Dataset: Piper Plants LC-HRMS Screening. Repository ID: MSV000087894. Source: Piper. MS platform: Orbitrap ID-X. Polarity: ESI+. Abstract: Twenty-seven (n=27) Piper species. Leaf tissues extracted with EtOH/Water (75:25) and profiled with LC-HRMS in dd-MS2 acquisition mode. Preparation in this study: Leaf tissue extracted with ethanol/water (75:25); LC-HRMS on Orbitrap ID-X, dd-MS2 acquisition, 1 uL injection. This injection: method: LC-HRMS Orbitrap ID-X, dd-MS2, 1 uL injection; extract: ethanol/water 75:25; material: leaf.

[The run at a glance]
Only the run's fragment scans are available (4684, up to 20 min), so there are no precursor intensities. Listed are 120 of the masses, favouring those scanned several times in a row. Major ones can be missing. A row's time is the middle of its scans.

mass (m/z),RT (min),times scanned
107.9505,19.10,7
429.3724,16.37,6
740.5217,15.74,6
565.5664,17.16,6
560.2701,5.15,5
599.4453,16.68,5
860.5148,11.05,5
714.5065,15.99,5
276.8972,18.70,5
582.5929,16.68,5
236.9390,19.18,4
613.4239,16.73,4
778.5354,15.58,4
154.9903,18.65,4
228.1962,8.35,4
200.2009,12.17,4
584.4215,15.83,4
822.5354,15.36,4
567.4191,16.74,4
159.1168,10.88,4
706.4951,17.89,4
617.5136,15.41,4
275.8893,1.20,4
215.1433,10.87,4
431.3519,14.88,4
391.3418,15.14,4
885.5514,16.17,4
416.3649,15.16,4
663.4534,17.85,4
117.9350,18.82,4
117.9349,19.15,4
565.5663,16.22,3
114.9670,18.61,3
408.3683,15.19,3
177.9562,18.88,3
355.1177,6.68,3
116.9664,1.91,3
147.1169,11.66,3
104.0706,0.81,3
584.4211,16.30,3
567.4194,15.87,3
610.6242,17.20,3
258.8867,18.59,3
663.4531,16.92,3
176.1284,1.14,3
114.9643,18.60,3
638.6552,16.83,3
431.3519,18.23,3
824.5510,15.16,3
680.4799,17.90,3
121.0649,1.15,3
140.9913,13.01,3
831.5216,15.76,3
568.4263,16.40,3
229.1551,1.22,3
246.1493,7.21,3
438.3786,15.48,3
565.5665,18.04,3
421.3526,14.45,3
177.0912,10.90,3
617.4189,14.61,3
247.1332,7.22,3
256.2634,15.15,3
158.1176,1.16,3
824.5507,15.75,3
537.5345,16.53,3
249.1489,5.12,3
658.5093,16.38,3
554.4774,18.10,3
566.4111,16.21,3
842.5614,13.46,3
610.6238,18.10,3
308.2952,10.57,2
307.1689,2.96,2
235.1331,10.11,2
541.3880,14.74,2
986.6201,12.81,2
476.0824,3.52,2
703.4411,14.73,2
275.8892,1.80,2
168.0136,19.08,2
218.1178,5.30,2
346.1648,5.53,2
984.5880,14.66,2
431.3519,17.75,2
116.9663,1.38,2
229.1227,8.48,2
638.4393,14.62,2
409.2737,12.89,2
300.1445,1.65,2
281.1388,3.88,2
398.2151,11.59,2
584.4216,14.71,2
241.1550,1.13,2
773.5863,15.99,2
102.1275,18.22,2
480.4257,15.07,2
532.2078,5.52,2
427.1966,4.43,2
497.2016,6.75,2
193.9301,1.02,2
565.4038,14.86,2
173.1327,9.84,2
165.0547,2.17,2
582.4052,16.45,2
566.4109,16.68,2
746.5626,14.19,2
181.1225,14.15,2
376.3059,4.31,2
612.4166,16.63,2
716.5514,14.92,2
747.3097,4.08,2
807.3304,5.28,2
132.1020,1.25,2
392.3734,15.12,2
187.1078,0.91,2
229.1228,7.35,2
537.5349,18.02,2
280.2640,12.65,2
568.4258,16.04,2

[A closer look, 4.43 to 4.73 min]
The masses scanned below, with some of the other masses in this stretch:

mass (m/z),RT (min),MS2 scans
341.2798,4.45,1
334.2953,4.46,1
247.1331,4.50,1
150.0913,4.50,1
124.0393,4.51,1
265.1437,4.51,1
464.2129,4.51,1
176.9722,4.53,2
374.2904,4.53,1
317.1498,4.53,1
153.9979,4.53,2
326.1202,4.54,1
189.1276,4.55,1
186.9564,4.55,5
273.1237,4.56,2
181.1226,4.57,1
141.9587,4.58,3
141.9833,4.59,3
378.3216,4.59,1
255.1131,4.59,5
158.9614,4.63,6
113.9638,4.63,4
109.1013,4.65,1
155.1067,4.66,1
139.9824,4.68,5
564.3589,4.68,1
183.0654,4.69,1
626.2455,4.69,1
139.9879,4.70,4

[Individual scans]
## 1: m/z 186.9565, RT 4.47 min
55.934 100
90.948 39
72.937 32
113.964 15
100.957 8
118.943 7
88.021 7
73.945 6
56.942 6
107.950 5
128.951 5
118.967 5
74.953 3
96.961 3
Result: Reads as inorganic or metal-containing ion.

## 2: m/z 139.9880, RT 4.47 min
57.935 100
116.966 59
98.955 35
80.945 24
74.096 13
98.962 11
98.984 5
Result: Reads as inorganic or metal-containing ion.

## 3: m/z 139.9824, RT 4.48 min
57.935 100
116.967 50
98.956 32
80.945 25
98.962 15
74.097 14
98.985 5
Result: Reads as inorganic or metal-containing ion.

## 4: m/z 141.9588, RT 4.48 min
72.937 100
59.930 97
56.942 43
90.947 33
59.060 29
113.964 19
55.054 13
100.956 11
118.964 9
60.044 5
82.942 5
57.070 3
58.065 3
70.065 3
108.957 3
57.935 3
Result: Reads as inorganic or metal-containing ion.

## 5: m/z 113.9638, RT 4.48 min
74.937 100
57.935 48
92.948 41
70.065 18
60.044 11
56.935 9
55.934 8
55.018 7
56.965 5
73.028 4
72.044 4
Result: Reads as inorganic or metal-containing ion.

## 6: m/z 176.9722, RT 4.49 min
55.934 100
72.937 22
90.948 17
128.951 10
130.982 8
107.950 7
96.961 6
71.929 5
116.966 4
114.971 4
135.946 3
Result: Reads as inorganic or metal-containing ion.

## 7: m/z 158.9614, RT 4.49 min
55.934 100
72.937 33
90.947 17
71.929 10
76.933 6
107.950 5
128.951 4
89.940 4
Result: Reads as salt cluster ion.

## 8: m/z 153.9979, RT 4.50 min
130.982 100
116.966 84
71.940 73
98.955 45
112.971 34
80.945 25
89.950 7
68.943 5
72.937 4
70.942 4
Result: Reads as inorganic or metal-containing ion.

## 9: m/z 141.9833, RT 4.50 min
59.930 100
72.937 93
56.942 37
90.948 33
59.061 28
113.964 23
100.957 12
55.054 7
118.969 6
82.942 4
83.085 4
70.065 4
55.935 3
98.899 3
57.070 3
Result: Reads as inorganic or metal-containing ion.

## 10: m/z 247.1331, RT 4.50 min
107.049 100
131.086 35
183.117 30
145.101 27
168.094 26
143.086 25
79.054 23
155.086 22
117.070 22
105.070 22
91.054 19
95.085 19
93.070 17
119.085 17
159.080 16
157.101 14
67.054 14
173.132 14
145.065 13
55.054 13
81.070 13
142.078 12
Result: Ion formula C15H19O3+; adduct and structure open. Possibly formed in the source.
Fragment ions:
183.117: C14H15+
173.132: C13H17+
168.094: C13H12+•
159.080: C11H11O+
157.101: C12H13+
155.086: C12H11+
145.101: C11H13+
145.065: C10H9O+
143.086: C11H11+
142.078: C11H10+•
131.086: C10H11+
119.085: C9H11+
117.070: C9H9+
107.049: C7H7O+
105.070: C8H9+
95.085: C7H11+
93.070: C7H9+
91.054: C7H7+
81.070: C6H9+
79.054: C6H7+
67.054: C5H7+
55.054: C4H7+

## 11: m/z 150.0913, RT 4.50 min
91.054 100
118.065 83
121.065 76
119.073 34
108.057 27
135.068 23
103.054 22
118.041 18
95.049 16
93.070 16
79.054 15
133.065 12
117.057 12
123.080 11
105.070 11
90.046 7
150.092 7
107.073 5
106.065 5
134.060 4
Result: Ion formula C9H12NO+; adduct and structure open.
Fragment ions:
150.092: C9H12NO+ precursor
135.068: C8H9NO+•
134.060: C8H8NO+
133.065: C9H9O+
123.080: C8H11O+
121.065: C8H9O+
119.073: C8H9N+•
118.065: C8H8N+
118.041: C8H6O+•
117.057: C8H7N+•
108.057: C7H8O+•
106.065: C7H8N+
105.070: C8H9+
103.054: C8H7+
95.049: C6H7O+
93.070: C7H9+
91.054: C7H7+
79.054: C6H7+

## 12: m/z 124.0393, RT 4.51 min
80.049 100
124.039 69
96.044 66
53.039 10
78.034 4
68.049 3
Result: Putatively nicotinic acid (C6H5NO2, [M+H]+): O=C(O)c1cccnc1 The isomer Isonicotinic acid (O=C(O)c1ccncc1) fits about as well.
Fragment ions:
124.039: C6H6NO2+ precursor
96.044: C5H6NO+
80.049: C5H6N+
78.034: C5H4N+
68.049: C4H6N+
53.039: C4H5+

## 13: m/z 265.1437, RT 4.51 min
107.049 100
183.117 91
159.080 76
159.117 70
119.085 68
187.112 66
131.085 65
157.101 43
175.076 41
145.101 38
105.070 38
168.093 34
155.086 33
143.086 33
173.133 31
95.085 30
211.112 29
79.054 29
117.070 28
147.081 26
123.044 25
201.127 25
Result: Ion formula C15H21O4+; adduct and structure open.
Fragment ions:
211.112: C15H15O+
201.127: C14H17O+
187.112: C13H15O+
183.117: C14H15+
175.076: C11H11O2+
173.133: C13H17+
168.093: C13H12+•
159.117: C12H15+
159.080: C11H11O+
157.101: C12H13+
155.086: C12H11+
147.081: C10H11O+
145.101: C11H13+
143.086: C11H11+
131.085: C10H11+
123.044: C7H7O2+
119.085: C9H11+
117.070: C9H9+
107.049: C7H7O+
105.070: C8H9+
95.085: C7H11+
79.054: C6H7+

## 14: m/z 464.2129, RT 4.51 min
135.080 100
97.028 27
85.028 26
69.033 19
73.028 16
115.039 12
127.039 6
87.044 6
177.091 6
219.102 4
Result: [M+NH4]+ of C20H30O11; a weak lead is COc1ccc(CCOC2OC(COC3OC(CO)C(O)C3O)C(O)C(O)C2O)cc1 or something close to it. Class: Organooxygen compounds.
Ranked candidates for C20H30O11 [M+NH4]+:
0.36 COc1ccc(CCOC2OC(COC3OC(CO)C(O)C3O)C(O)C(O)C2O)cc1
0.04 COc1ccc(CCOC2OC(COC3OCC(O)C(O)C3O)C(O)C(O)C2O)cc1
0.60 none of these
Fragment ions:
177.091: C11H13O2+
135.080: C9H11O+
127.039: C6H7O3+
115.039: C5H7O3+
97.028: C5H5O2+
87.044: C4H7O2+
85.028: C4H5O2+
73.028: C3H5O2+
69.033: C4H5O+

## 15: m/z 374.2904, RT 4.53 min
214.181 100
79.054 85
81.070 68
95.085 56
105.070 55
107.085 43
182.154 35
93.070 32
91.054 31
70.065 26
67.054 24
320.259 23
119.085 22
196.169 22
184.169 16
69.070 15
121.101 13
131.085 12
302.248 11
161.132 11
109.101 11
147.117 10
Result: Likely formula C20H39NO5 ([M+H]+, ion C20H40NO5+).
Fragment ions:
320.259: C20H34NO2+
302.248: C20H32NO+
214.181: C12H24NO2+
196.169: C12H22NO+
184.169: C11H22NO+
182.154: C11H20NO+
161.132: C12H17+
147.117: C11H15+
131.085: C10H11+
121.101: C9H13+
119.085: C9H11+
109.101: C8H13+
107.085: C8H11+
105.070: C8H9+
95.085: C7H11+
93.070: C7H9+
91.054: C7H7+
81.070: C6H9+
79.054: C6H7+
70.065: C4H8N+
69.070: C5H9+
67.054: C5H7+

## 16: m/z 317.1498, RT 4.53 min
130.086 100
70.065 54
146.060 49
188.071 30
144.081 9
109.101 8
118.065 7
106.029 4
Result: Likely formula C17H20N2O4 ([M+H]+, ion C17H21N2O4+).
Fragment ions:
188.071: C11H10NO2+
146.060: C9H8NO+
144.081: C10H10N+
130.086: C6H12NO2+
118.065: C8H8N+
109.101: C8H13+
106.029: C6H4NO+
70.065: C4H8N+

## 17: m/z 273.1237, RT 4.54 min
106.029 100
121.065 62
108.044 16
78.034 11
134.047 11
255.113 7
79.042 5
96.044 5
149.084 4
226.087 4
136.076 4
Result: [M+H]+ of C15H16N2O3; a weak lead is COc1ccc(C(O)CNC(=O)c2cccnc2)cc1 or something close to it. Class: Pyridines and derivatives.
Ranked candidates for C15H16N2O3 [M+H]+:
0.33 COc1ccc(C(O)CNC(=O)c2cccnc2)cc1
0.67 none of these
Fragment ions:
255.113: C15H15N2O2+
134.047: C7H6N2O+•
121.065: C8H9O+
108.044: C6H6NO+
106.029: C6H4NO+
96.044: C5H6NO+
78.034: C5H4N+

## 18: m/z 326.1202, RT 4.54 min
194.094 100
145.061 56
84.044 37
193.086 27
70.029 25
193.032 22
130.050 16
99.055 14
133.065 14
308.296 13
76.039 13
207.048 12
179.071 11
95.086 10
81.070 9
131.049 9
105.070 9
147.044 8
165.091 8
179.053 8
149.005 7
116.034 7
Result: By mass alone: 165.091 C10H13O2+, 145.061 C5H9N2O3+, 130.050 C5H8NO3+, 116.034 C4H6NO3+, 105.070 C8H9+, 99.055 C4H7N2O+, 95.086 C7H11+, 84.044 C4H6NO+, 81.070 C6H9+, 76.039 C2H6NO2+, 70.029 C3H4NO+.

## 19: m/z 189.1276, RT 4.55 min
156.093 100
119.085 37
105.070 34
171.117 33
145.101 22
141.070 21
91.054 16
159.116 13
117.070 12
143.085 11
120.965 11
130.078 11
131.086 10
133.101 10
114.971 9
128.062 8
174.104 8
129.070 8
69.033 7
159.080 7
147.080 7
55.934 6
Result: Ion formula C13H17O+; adduct and structure open.
Fragment ions:
171.117: C13H15+
159.116: C12H15+
159.080: C11H11O+
156.093: C12H12+•
147.080: C10H11O+
145.101: C11H13+
143.085: C11H11+
141.070: C11H9+
133.101: C10H13+
131.086: C10H11+
130.078: C10H10+•
129.070: C10H9+
119.085: C9H11+
117.070: C9H9+
105.070: C8H9+
91.054: C7H7+
69.033: C4H5O+

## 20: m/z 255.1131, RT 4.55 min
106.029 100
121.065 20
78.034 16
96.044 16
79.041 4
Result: Tentatively COc1ccc(C(O)CNC(=O)c2cccnc2)cc1 (C15H16N2O3, [M+H-H2O]+).
Ranked candidates:
0.51 COc1ccc(C(O)CNC(=O)c2cccnc2)cc1 as [M+H-H2O]+
0.07 N-[(Z)-2-(4-methoxyphenyl)ethenyl]pyridine-3-carboxamide, COc1ccc(C=CNC(=O)c2cccnc2)cc1 as [M+H]+
0.42 none of these
Fragment ions:
121.065: C8H9O+
106.029: C6H4NO+
96.044: C5H6NO+
78.034: C5H4N+

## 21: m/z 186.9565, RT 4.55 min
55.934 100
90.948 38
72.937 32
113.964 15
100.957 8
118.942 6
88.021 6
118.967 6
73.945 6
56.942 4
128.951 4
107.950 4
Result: Reads as inorganic or metal-containing ion.

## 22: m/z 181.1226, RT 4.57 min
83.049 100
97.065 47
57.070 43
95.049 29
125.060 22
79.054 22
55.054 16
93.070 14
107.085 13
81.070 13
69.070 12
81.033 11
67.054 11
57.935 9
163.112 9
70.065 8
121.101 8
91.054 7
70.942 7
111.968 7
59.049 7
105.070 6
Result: Likely formula C11H16O2 ([M+H]+, ion C11H17O2+).
Fragment ions:
163.112: C11H15O+
125.060: C7H9O2+
121.101: C9H13+
107.085: C8H11+
105.070: C8H9+
97.065: C6H9O+
95.049: C6H7O+
93.070: C7H9+
91.054: C7H7+
83.049: C5H7O+
81.070: C6H9+
81.033: C5H5O+
79.054: C6H7+
69.070: C5H9+
67.054: C5H7+
59.049: C3H7O+
57.070: C4H9+
55.054: C4H7+

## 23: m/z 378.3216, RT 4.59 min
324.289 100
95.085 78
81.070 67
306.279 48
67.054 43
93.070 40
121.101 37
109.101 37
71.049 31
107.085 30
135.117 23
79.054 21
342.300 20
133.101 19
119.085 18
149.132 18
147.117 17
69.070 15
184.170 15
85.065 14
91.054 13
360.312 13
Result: Ion formula probably C20H44NO5+.
Fragment ions:
342.300: C20H40NO3+
324.289: C20H38NO2+
306.279: C20H36NO+
184.170: C11H22NO+
149.132: C11H17+
147.117: C11H15+
135.117: C10H15+
133.101: C10H13+
121.101: C9H13+
119.085: C9H11+
109.101: C8H13+
107.085: C8H11+
95.085: C7H11+
93.070: C7H9+
91.054: C7H7+
85.065: C5H9O+
81.070: C6H9+
79.054: C6H7+
71.049: C4H7O+
69.070: C5H9+
67.054: C5H7+

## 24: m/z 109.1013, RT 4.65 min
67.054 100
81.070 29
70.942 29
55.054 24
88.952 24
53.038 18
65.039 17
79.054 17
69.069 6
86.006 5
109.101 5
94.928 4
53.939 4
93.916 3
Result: Ion formula C8H13+; adduct and structure open.
Fragment ions:
109.101: C8H13+ precursor
81.070: C6H9+
79.054: C6H7+
69.069: C5H9+
67.054: C5H7+
65.039: C5H5+
55.054: C4H7+
53.038: C4H5+

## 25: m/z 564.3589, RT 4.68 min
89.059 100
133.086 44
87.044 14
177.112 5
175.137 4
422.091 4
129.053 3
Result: Best structure, with high confidence: dodecaethylene glycol, OCCOCCOCCOCCOCCOCCOCCOCCOCCOCCOCCOCCO (C24H50O13, [M+NH4]+). Class: Organooxygen compounds.
Ranked candidates for C24H50O13 [M+NH4]+:
0.96 dodecaethylene glycol, OCCOCCOCCOCCOCCOCCOCCOCCOCCOCCOCCOCCO
0.04 none of these
Fragment ions:
177.112: C8H17O4+
133.086: C6H13O3+
89.059: C4H9O2+
87.044: C4H7O2+

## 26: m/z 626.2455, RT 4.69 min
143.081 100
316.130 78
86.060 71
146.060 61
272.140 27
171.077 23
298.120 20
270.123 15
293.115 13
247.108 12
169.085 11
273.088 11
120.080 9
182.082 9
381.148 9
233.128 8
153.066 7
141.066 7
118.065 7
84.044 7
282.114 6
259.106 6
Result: By mass alone: 171.077 C7H11N2O3+, 153.066 C7H9N2O2+, 143.081 C6H11N2O2+, 141.066 C6H9N2O2+, 120.080 C8H10N+, 118.065 C8H8N+, 86.060 C4H8NO+, 84.044 C4H6NO+. Formula candidates: C33H37N3NaO8+, score 0.14.

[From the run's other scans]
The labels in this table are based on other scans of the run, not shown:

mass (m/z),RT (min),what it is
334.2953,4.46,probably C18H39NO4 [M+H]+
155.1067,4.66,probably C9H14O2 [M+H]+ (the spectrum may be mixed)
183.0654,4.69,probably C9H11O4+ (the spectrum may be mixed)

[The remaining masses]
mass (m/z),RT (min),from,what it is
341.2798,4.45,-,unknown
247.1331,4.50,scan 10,probably C15H19O3+
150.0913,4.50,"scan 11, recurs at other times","C9H12NO+ (perhaps background, or a peak's tail)"
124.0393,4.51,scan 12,"putatively nicotinic acid or an isomer, C6H5NO2 [M+H]+"
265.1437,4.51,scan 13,C15H21O4+
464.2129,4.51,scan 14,"tentatively COc1ccc(CCOC2OC(COC3OC(CO)C(O)C3O)C(O)C(O)C2O)cc1 or an isomer, C20H30O11 [M+NH4]+"
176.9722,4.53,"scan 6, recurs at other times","probably an inorganic or metal-containing ion (perhaps background, or a peak's tail)"
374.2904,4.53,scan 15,probably C20H39NO5 [M+H]+
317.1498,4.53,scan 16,probably C17H20N2O4 [M+H]+
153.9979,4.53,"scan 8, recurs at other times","probably an inorganic or metal-containing ion (perhaps background, or a peak's tail)"
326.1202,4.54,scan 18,unknown
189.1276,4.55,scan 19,C13H17O+
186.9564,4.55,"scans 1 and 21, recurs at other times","probably an inorganic or metal-containing ion (perhaps background, or a peak's tail)"
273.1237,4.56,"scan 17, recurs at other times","tentatively COc1ccc(C(O)CNC(=O)c2cccnc2)cc1 or an isomer, C15H16N2O3 [M+H]+ (perhaps background, or a peak's tail)"
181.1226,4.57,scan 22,probably C11H16O2 [M+H]+
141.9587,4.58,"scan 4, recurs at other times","probably an inorganic or metal-containing ion (perhaps background, or a peak's tail)"
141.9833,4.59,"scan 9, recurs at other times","probably an inorganic or metal-containing ion (perhaps background, or a peak's tail)"
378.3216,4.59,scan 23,tentatively C20H44NO5+
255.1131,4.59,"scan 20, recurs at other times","tentatively COc1ccc(C(O)CNC(=O)c2cccnc2)cc1, C15H16N2O3 [M+H-H2O]+ (perhaps background, or a peak's tail)"
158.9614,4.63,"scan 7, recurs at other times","probably a salt cluster ion (perhaps background, or a peak's tail)"
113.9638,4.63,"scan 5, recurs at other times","probably an inorganic or metal-containing ion (perhaps background, or a peak's tail)"
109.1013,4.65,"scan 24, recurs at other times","C8H13+ (perhaps background, or a peak's tail)"
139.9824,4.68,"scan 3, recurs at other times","probably an inorganic or metal-containing ion (perhaps background, or a peak's tail)"
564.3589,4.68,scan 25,"dodecaethylene glycol, C24H50O13 [M+NH4]+, usually a lab contaminant"
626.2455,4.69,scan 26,unknown
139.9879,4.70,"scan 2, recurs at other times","probably an inorganic or metal-containing ion (perhaps background, or a peak's tail)"